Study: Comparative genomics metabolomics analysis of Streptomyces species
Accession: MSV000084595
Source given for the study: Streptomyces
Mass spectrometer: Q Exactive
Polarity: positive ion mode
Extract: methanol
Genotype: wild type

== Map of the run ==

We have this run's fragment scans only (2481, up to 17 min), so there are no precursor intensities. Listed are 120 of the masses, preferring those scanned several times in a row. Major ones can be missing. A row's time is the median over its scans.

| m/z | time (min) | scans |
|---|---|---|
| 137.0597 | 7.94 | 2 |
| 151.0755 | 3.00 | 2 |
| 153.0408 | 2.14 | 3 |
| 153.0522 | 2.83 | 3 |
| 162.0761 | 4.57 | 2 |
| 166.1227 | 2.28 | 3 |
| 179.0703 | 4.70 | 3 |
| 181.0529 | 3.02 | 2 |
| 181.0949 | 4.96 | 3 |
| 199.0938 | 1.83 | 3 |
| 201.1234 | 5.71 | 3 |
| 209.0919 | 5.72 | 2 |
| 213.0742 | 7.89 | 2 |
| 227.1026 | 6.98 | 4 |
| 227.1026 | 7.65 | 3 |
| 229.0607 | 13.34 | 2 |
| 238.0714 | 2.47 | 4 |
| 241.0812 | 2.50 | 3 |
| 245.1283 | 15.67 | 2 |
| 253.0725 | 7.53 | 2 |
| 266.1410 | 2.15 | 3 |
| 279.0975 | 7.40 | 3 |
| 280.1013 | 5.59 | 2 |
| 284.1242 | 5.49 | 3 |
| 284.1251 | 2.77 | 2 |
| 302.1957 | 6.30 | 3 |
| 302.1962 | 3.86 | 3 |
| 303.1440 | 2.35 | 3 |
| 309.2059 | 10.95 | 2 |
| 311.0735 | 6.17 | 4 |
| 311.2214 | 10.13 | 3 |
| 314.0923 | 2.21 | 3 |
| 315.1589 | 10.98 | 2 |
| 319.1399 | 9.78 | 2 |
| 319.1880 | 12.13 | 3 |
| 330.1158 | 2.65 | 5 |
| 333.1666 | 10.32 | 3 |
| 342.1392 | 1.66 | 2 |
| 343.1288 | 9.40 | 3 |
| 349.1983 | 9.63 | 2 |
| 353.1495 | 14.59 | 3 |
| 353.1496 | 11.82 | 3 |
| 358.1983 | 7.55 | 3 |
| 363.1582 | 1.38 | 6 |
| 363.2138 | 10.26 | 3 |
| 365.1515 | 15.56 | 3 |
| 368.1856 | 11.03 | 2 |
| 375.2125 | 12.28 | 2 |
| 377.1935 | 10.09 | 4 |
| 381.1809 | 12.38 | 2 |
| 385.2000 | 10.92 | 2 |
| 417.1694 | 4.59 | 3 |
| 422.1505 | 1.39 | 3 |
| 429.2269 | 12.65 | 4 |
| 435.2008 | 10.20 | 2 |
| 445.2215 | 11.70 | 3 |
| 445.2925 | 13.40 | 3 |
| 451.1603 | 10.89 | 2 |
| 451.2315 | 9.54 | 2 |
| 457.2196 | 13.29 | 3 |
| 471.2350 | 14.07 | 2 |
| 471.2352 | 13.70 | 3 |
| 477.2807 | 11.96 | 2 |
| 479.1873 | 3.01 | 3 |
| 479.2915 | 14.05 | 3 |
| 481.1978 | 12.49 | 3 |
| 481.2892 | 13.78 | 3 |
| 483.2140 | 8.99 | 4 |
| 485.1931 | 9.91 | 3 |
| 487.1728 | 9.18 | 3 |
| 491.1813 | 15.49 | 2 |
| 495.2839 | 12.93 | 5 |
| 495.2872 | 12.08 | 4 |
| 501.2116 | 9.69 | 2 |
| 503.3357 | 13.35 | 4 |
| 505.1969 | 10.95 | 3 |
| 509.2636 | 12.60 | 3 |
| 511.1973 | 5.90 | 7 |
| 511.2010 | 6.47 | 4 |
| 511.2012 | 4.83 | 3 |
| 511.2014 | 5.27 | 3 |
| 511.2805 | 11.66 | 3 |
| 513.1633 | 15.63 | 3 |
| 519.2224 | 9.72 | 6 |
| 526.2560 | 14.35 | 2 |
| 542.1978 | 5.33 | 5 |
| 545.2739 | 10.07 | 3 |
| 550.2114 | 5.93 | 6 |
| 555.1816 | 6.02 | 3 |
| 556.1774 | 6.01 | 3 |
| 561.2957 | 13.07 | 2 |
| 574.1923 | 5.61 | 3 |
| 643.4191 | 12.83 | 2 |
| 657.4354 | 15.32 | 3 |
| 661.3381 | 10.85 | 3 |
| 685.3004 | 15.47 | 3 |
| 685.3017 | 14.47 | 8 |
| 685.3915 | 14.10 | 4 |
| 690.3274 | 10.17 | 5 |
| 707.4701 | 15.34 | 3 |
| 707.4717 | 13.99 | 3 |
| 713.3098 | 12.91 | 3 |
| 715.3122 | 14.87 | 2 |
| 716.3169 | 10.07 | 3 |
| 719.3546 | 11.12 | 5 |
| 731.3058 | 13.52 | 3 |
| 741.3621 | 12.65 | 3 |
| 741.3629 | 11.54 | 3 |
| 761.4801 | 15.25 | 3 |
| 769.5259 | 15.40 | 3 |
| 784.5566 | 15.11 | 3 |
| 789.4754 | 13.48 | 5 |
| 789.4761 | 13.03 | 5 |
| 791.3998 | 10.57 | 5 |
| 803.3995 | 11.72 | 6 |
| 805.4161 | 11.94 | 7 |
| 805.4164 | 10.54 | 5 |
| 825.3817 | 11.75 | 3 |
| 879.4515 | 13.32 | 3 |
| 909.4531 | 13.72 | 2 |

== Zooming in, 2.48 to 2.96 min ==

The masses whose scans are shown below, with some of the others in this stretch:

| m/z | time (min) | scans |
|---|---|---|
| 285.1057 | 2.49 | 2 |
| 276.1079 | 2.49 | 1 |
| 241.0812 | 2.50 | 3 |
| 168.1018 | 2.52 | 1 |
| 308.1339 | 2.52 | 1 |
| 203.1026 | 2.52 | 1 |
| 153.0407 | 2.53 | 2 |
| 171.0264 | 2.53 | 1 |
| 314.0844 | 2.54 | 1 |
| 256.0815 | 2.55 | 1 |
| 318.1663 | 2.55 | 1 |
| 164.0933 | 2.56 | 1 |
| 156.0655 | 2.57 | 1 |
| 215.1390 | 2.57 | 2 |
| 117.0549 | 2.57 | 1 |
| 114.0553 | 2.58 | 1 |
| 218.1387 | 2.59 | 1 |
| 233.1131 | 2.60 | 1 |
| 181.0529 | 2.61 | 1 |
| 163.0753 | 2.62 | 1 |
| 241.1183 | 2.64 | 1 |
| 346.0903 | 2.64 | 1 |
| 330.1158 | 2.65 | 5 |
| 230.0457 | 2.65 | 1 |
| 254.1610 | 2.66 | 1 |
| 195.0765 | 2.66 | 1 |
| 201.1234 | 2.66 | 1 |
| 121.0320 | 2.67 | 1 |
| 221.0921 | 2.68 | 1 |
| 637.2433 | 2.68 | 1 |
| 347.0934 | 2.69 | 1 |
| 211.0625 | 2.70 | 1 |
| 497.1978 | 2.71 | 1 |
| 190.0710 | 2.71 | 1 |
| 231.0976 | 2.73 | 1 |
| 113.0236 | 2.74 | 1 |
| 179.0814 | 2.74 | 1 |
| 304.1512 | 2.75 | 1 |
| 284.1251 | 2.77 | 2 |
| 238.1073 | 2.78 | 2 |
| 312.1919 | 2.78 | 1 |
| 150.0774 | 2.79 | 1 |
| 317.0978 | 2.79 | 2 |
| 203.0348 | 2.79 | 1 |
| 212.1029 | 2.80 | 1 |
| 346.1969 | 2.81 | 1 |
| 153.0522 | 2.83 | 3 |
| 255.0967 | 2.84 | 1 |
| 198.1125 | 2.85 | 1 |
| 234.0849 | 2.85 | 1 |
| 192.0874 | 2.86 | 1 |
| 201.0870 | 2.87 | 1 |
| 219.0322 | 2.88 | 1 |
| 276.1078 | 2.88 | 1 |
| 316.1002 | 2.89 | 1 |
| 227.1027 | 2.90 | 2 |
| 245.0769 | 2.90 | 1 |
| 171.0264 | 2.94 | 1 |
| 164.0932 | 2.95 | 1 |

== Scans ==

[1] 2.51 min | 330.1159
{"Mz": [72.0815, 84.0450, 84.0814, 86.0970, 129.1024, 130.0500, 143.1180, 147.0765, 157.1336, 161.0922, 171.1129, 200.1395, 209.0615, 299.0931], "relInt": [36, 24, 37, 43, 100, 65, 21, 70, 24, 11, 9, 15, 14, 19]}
The ion is C12H21NNaO8+. This scan alone may not settle the call.

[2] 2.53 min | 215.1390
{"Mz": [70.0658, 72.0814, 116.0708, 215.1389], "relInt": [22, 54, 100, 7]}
Likely Valylproline, CC(C)C(N)C(=O)N1CCCC1C(=O)O or a close isomer (C10H18N2O3, [M+H]+). Confidence 0.77.
Assigned peaks: 215.1389 C10H19N2O3+ precursor; 116.0708 C5H10NO2+; 72.0814 C4H10N+; 70.0658 C4H8N+

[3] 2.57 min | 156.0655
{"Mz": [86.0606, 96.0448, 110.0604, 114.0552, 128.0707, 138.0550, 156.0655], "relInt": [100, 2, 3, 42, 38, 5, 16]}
The ion is C7H10NO3+. Confidence 1.00.
Assigned peaks: 156.0655 C7H10NO3+ precursor; 138.0550 C7H8NO2+; 128.0707 C6H10NO2+; 114.0552 C5H8NO2+; 86.0606 C4H8NO+

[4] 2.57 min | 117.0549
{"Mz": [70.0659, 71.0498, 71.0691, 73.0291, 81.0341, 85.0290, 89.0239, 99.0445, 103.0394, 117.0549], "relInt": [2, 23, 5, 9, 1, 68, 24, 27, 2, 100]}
The ion is C5H9O3+. Confidence 0.99.
Assigned peaks: 117.0549 C5H9O3+ precursor; 99.0445 C5H7O2+; 89.0239 C3H5O3+; 85.0290 C4H5O2+; 73.0291 C3H5O2+; 71.0498 C4H7O+

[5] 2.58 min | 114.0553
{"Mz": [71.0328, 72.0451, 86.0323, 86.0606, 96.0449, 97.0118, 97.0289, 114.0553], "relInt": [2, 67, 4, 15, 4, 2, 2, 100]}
The ion is C5H8NO2+. May be an in-source fragment. Confidence 0.97.
Assigned peaks: 114.0553 C5H8NO2+ precursor; 96.0449 C5H6NO+; 86.0606 C4H8NO+; 72.0451 C3H6NO+

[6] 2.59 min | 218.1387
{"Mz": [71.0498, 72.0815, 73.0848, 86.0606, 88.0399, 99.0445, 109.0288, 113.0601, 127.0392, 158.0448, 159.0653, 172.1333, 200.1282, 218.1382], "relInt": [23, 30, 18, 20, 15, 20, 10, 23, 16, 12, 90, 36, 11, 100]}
The ion is C10H20NO4+. Confidence 1.00.
Assigned peaks: 218.1382 C10H20NO4+ precursor; 200.1282 C10H18NO3+; 172.1333 C9H18NO2+; 159.0653 C7H11O4+; 113.0601 C6H9O2+; 109.0288 C6H5O2+; 99.0445 C5H7O2+; 88.0399 C3H6NO2+; 86.0606 C4H8NO+; 72.0815 C4H10N+; 71.0498 C4H7O+

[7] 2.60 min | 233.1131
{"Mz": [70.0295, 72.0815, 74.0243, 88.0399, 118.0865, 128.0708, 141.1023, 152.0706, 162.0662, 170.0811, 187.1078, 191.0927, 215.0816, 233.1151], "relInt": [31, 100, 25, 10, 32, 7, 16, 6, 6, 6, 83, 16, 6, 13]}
Likely formula C9H16N2O5 ([M+H]+, ion C9H17N2O5+). Confidence 0.97.
Assigned peaks: 233.1151 C9H17N2O5+ precursor; 191.0927 C8H15O5+; 187.1078 C8H15N2O3+; 170.0811 C8H12NO3+; 152.0706 C8H10NO2+; 141.1023 C7H13N2O+; 128.0708 C6H10NO2+; 118.0865 C5H12NO2+; 88.0399 C3H6NO2+; 74.0243 C2H4NO2+; 72.0815 C4H10N+; 70.0295 C3H4NO+
Ranked candidates for C9H16N2O5 [M+H]+: CC(C)C(NC(=O)CC(N)C(=O)O)C(=O)O: 46%; Aspartyl-Valine, CC(C)C(NC(=O)C(N)CC(=O)O)C(=O)O: 17%; other: 37%

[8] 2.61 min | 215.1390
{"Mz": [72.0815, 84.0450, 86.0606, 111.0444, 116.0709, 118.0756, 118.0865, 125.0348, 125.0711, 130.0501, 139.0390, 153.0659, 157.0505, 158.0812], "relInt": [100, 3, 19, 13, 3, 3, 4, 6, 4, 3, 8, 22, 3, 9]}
Likely formula C10H18N2O3 ([M+H]+, ion C10H19N2O3+). Confidence 0.96.
Assigned peaks: 158.0812 C7H12NO3+; 153.0659 C7H9N2O2+; 118.0865 C5H12NO2+; 111.0444 C6H7O2+; 86.0606 C4H8NO+; 72.0815 C4H10N+

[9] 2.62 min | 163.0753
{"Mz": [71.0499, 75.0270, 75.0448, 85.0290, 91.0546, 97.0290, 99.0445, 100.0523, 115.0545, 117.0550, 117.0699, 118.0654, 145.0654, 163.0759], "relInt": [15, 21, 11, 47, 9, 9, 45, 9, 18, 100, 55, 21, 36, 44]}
Likely formula C10H10O2 ([M+H]+, ion C10H11O2+). Confidence 0.90.
Assigned peaks: 163.0759 C10H11O2+ precursor; 145.0654 C10H9O+; 117.0699 C9H9+; 115.0545 C9H7+; 99.0445 C5H7O2+; 97.0290 C5H5O2+; 91.0546 C7H7+; 85.0290 C4H5O2+; 75.0448 C3H7O2+; 71.0499 C4H7O+
Ranked candidates for C10H10O2 [M+H]+: p-hydroxyphenylbut-3-ene-2-one, CC(=O)C=Cc1ccc(O)cc1: 24%; 4-phenylbut-3-enoic acid, O=C(O)CC=Cc1ccccc1: 9%; O=C(O)C1CC1c1ccccc1: 6%; other: 61%

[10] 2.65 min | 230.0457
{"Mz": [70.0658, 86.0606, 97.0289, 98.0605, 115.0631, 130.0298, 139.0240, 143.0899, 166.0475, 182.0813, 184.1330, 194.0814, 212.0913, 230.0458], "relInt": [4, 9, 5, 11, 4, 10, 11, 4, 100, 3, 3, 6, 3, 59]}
Likely formula C7H13NO4S ([M+Na]+, ion C7H13NNaO4S+). Confidence 0.96. Likely class: Carboxylic acids and derivatives.
Assigned peaks: 230.0458 C7H13NNaO4S+ precursor; 166.0475 C6H9NNaO3+; 130.0298 C3H9NNaOS+; 98.0605 C5H8NO+; 97.0289 C5H5O2+; 86.0606 C4H8NO+
Ranked candidates for C7H13NO4S [M+Na]+: N-Acetylmethionine sulfoxide, CC(=O)NC(CCS(C)=O)C(=O)O: 44%; other: 56%

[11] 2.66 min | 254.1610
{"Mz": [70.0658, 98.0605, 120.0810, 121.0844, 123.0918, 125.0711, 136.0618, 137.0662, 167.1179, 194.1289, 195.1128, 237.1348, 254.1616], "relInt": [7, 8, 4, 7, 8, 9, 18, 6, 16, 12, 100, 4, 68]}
The ion is C11H20N5O2+. Confidence 1.00.
Assigned peaks: 254.1616 C11H20N5O2+ precursor; 237.1348 C11H17N4O2+; 195.1128 C10H15N2O2+; 194.1289 C10H16N3O+; 167.1179 C9H15N2O+; 136.0618 C5H6N5+; 125.0711 C6H9N2O+; 123.0918 C7H11N2+; 120.0810 C8H10N+; 98.0605 C5H8NO+; 70.0658 C4H8N+

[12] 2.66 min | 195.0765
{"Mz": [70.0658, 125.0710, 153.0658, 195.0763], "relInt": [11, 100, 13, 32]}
The ion is C9H11N2O3+. Confidence 1.00.
Assigned peaks: 195.0763 C9H11N2O3+ precursor; 153.0658 C7H9N2O2+; 125.0710 C6H9N2O+; 70.0658 C4H8N+

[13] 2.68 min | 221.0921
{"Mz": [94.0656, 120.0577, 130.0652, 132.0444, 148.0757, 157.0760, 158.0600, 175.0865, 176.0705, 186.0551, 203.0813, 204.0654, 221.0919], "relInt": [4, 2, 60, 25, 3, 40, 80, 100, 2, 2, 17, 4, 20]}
Likely formula C11H12N2O3 ([M+H]+, ion C11H13N2O3+). Confidence 0.96.
Assigned peaks: 221.0919 C11H13N2O3+ precursor; 203.0813 C11H11N2O2+; 175.0865 C10H11N2O+; 158.0600 C10H8NO+; 157.0760 C10H9N2+; 132.0444 C8H6NO+; 130.0652 C9H8N+
Ranked candidates for C11H12N2O3 [M+H]+: Oxindolylalanine, NC(CC1C(=O)Nc2ccccc21)C(=O)O: 38%; O=C(O)C1CC2c3ccccc3NOC2N1: 4%; 2-(3-amino-2-oxo-3,4-dihydro-1H-quinolin-4-yl)acetic acid, NC1C(=O)Nc2ccccc2C1CC(=O)O: 4%; O=C(O)C1CC2(O)c3ccccc3NC2N1: 3%; other: 51%

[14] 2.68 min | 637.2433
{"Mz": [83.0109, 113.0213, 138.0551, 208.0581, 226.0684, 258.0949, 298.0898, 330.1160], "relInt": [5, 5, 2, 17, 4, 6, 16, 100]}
The ion is C24H42N2NaO16+. Confidence 0.96. Likely class: Organooxygen compounds.
Assigned peaks: 330.1160 C12H21NNaO8+; 298.0898 C11H17NNaO7+; 258.0949 C9H17NNaO6+; 208.0581 C8H11NNaO4+; 113.0213 C3H6NaO3+; 83.0109 C2H4NaO2+

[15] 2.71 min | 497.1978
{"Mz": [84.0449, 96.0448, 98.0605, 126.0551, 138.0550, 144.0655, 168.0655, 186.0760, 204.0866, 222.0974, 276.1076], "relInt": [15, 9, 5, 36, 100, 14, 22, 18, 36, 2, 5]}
Neutral formula C19H32N2O13 ([M+H]+); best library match (NAG)(NAM)-None, SMILES CC(=O)NC1C(OC2C(CO)OC(O)C(NC(C)=O)C2OC(C)C(=O)O)OC(CO)C(O)C1O.
Assigned peaks: 276.1076 C11H18NO7+ from *C1C(CO)OC(O)C(NC(C)=O)C1OC(C)C(=O)O; 204.0866 C8H14NO5+ HexNAc oxonium; 186.0760 C8H12NO4+; 168.0655 C8H10NO3+; 144.0655 C6H10NO3+; 138.0550 C7H8NO2+; 126.0551 C6H8NO2+; 98.0605 C5H8NO+; 84.0449 C4H6NO+

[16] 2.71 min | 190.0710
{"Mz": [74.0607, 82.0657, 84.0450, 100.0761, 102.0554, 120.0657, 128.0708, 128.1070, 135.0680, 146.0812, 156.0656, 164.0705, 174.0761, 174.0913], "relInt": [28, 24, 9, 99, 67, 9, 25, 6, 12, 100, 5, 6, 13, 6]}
The ion is C7H12NO5+. Confidence 1.00. Likely class: Carboxylic acids and derivatives.
Assigned peaks: 146.0812 C6H12NO3+; 128.0708 C6H10NO2+; 120.0657 C4H10NO3+; 102.0554 C4H8NO2+; 100.0761 C5H10NO+; 84.0450 C4H6NO+; 82.0657 C5H8N+; 74.0607 C3H8NO+

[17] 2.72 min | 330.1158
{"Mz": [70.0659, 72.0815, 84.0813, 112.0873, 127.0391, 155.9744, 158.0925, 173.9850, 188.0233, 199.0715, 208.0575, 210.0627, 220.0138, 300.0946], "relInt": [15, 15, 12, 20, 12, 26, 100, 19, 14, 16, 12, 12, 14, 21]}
The ion is C12H21NNaO8+. This scan alone may not settle the call.

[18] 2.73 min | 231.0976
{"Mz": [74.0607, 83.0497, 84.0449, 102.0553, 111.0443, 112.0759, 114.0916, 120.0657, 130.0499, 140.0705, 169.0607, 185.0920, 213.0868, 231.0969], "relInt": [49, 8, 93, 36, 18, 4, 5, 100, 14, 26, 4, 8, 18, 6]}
The ion is C9H15N2O5+. Confidence 1.00.
Assigned peaks: 231.0969 C9H15N2O5+ precursor; 213.0868 C9H13N2O4+; 185.0920 C8H13N2O3+; 169.0607 C7H9N2O3+; 140.0705 C7H10NO2+; 130.0499 C5H8NO3+; 120.0657 C4H10NO3+; 114.0916 C6H12NO+; 112.0759 C6H10NO+; 111.0443 C6H7O2+; 102.0553 C4H8NO2+; 84.0449 C4H6NO+; 83.0497 C5H7O+; 74.0607 C3H8NO+
Ranked candidates: CC(O)C(NC(=O)C1CCC(=O)N1)C(=O)O as [M+H]+: 25%; Glu-Thr, CC(O)C(NC(=O)C(N)CCC(=O)O)C(=O)O as [M+H-H2O]+: 20%; gamma-glutamylthreonine, CC(O)C(NC(=O)CCC(N)C(=O)O)C(=O)O as [M+H-H2O]+: 4%; other: 51%

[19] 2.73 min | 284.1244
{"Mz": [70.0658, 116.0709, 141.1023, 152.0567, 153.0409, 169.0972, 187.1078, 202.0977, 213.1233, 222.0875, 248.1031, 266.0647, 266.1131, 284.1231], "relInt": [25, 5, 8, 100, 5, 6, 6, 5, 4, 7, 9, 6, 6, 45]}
By mass alone: 169.0972 C8H13N2O2+, 141.1023 C7H13N2O+, 116.0709 C5H10NO2+.

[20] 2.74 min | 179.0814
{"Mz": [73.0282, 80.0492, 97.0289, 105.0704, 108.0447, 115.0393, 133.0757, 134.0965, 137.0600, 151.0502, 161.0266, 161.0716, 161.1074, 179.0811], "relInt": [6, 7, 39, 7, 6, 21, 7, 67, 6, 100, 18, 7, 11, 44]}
The ion is C9H11N2O2+. Confidence 0.98.
Assigned peaks: 179.0811 C9H11N2O2+ precursor; 161.0716 C9H9N2O+; 151.0502 C7H7N2O2+; 137.0600 C8H9O2+; 133.0757 C8H9N2+; 108.0447 C6H6NO+; 105.0704 C8H9+; 97.0289 C5H5O2+; 80.0492 C5H6N+; 73.0282 C3H5O2+

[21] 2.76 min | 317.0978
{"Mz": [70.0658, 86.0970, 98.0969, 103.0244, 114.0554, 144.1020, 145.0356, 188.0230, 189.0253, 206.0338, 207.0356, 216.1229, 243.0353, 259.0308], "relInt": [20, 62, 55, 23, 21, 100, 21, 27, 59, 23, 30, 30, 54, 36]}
By mass alone: 144.1020 C7H14NO2+, 114.0554 C5H8NO2+, 98.0969 C6H12N+, 86.0970 C5H12N+. Commonly read as 86.0970 (leucine or isoleucine immonium), though other structures fit.

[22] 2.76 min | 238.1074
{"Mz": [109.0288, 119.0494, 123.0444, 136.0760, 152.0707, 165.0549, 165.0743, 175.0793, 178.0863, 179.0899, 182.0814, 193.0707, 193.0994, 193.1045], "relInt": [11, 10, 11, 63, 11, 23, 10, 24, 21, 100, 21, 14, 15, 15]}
The ion is C12H16NO4+. Confidence 0.97.
Assigned peaks: 182.0814 C9H12NO3+; 178.0863 C10H12NO2+; 165.0549 C9H9O3+; 152.0707 C8H10NO2+; 136.0760 C8H10NO+; 123.0444 C7H7O2+; 119.0494 C8H7O+; 109.0288 C6H5O2+

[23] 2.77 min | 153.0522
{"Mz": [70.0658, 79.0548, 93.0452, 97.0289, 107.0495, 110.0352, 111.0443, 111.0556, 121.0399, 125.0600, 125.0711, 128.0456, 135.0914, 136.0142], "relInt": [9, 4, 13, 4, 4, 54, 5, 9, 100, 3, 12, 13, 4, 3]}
Best ion formula, uncertain: C6H10NaO3+. This scan alone may not settle the call.

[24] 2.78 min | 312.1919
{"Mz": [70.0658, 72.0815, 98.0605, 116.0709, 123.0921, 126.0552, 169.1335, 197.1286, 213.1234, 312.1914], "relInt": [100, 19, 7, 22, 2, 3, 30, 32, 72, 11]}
Neutral formula C15H25N3O4 ([M+H]+); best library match Val-pro-pro, SMILES CC(C)C(N)C(=O)N1CCCC1C(=O)N1CCCC1C(=O)O.
Assigned peaks: 312.1914 C15H26N3O4+ precursor; 213.1234 C10H17N2O3+ from *N1CCCC1C(=O)N1CCCC1C(=O)O; 197.1286 C10H17N2O2+ from *C(=O)C1CCCN1C(=O)C(N)C(C)C; 169.1335 C9H17N2O+ from *C1CCCN1C(=O)C(N)C(C)C; 116.0709 C5H10NO2+ from *N1CCCC1C(=O)O; 72.0815 C4H10N+ valine immonium; 70.0658 C4H8N+ pyrrolinium (proline/pyrrolidine immonium)

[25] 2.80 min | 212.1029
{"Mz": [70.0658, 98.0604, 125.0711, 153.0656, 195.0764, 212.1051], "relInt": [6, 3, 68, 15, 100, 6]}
Likely formula C9H13N3O3 ([M+H]+, ion C9H14N3O3+). Confidence 0.97.
Assigned peaks: 212.1051 C9H14N3O3+ precursor; 195.0764 C9H11N2O3+; 153.0656 C7H9N2O2+; 125.0711 C6H9N2O+; 70.0658 C4H8N+
Ranked candidates for C9H13N3O3 [M+H]+: NC(=O)CC1NC(=O)C2CCCN2C1=O (in silico): 12%; other: 88%

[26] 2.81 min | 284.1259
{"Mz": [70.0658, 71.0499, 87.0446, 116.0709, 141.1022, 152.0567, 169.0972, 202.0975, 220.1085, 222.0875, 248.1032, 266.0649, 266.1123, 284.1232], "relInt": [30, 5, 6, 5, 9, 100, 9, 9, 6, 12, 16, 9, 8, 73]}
By mass alone: 169.0972 C8H13N2O2+, 141.1022 C7H13N2O+, 116.0709 C5H10NO2+, 87.0446 C4H7O2+.

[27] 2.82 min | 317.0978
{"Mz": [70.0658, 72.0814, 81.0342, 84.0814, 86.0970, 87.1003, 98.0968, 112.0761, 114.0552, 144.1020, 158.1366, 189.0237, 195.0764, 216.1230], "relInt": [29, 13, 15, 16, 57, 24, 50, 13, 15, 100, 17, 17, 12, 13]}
Ranked ion formulas (unconfirmed): C12H17N2O8+ 0.62. The first would be C12H16N2O8 as [M+H]+. Assuming C12H17N2O8+: assigned product ions: 195.0764 C9H11N2O3+, 144.1020 C7H14NO2+, 114.0552 C5H8NO2+, 112.0761 C6H10NO+, 98.0968 C6H12N+, 86.0970 C5H12N+, 84.0814 C5H10N+, 81.0342 C5H5O+, 72.0814 C4H10N+, 70.0658 C4H8N+.

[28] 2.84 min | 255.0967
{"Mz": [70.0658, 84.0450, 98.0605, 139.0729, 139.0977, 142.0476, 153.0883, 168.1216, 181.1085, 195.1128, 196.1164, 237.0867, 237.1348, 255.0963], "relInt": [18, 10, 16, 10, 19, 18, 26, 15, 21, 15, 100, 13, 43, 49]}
Losses from the precursor: H2O to 237.0867. By mass alone: 139.0977 C6H11N4+, 98.0605 C5H8NO+, 84.0450 C4H6NO+.

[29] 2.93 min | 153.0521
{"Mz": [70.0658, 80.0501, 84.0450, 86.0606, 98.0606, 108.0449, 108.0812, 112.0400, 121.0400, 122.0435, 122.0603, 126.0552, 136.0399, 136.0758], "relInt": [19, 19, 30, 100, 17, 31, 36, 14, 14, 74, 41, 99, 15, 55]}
By mass alone: 108.0449 C6H6NO+, 86.0606 C4H8NO+, 80.0501 C5H6N+.

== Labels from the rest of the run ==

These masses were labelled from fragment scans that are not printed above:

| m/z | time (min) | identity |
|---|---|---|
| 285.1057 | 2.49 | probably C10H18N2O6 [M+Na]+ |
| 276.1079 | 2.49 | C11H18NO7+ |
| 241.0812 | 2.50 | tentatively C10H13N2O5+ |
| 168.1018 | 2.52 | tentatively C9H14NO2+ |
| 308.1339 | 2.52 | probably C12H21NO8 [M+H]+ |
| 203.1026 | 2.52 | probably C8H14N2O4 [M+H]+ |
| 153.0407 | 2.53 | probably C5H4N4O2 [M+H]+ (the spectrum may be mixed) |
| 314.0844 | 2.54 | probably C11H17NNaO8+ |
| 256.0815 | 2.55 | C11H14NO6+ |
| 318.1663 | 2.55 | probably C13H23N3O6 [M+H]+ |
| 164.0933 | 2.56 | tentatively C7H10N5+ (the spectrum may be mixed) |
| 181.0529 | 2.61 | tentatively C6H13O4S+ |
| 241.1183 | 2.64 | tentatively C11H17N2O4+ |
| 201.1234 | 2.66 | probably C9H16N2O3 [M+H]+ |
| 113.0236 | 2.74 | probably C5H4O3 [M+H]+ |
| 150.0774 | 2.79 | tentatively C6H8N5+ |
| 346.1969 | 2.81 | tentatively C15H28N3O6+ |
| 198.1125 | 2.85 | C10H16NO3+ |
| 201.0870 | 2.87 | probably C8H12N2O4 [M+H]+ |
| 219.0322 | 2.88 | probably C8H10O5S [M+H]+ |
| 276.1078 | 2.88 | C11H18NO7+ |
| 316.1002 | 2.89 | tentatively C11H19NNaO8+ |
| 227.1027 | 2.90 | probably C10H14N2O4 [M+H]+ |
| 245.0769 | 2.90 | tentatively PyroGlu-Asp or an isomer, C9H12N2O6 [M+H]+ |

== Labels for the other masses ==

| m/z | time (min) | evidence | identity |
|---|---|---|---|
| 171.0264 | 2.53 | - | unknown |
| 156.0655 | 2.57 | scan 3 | C7H10NO3+ |
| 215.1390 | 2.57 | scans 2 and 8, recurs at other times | likely Valylproline or an isomer, C10H18N2O3 [M+H]+ (perhaps background, or a peak's tail) |
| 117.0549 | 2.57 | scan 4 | C5H9O3+ |
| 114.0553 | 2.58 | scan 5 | C5H8NO2+ |
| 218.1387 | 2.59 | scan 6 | C10H20NO4+ |
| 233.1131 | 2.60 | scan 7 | probably C9H16N2O5 [M+H]+ |
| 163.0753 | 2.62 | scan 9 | probably C10H10O2 [M+H]+ |
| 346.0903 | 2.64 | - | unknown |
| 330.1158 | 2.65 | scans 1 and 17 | probably C12H21NNaO8+ |
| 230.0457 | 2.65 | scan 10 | probably C7H13NO4S [M+Na]+ |
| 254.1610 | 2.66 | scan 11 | C11H20N5O2+ |
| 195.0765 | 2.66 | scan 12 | C9H11N2O3+ |
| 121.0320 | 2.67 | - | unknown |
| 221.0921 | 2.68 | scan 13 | probably C11H12N2O3 [M+H]+ |
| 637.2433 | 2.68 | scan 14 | C24H42N2NaO16+ |
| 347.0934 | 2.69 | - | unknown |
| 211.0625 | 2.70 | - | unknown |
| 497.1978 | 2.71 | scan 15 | putatively (NAG)(NAM)-None, C19H32N2O13 [M+H]+ |
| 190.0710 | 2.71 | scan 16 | C7H12NO5+ |
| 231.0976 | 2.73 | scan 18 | C9H15N2O5+ |
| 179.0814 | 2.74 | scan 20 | C9H11N2O2+ |
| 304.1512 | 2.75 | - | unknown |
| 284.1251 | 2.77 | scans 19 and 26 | unknown |
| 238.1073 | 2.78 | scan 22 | C12H16NO4+ |
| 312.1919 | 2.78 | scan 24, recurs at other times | putatively Val-pro-pro, C15H25N3O4 [M+H]+ (perhaps background, or a peak's tail) |
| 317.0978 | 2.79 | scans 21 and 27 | unknown |
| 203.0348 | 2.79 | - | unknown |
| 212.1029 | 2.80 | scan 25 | probably C9H13N3O3 [M+H]+ |
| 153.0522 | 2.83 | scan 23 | tentatively C6H10NaO3+ |
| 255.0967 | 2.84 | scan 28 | unknown |
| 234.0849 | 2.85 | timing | probably [M+Na]+ of the molecule that gives 212.1029 (C9H13N3O3) |
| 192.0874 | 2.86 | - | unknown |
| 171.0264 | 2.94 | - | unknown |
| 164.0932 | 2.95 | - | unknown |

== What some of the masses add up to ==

- At 2.80 min, 2 masses probably come from one molecule, C9H13N3O3: 212.1029 [M+H]+ and 234.0849 [M+Na]+.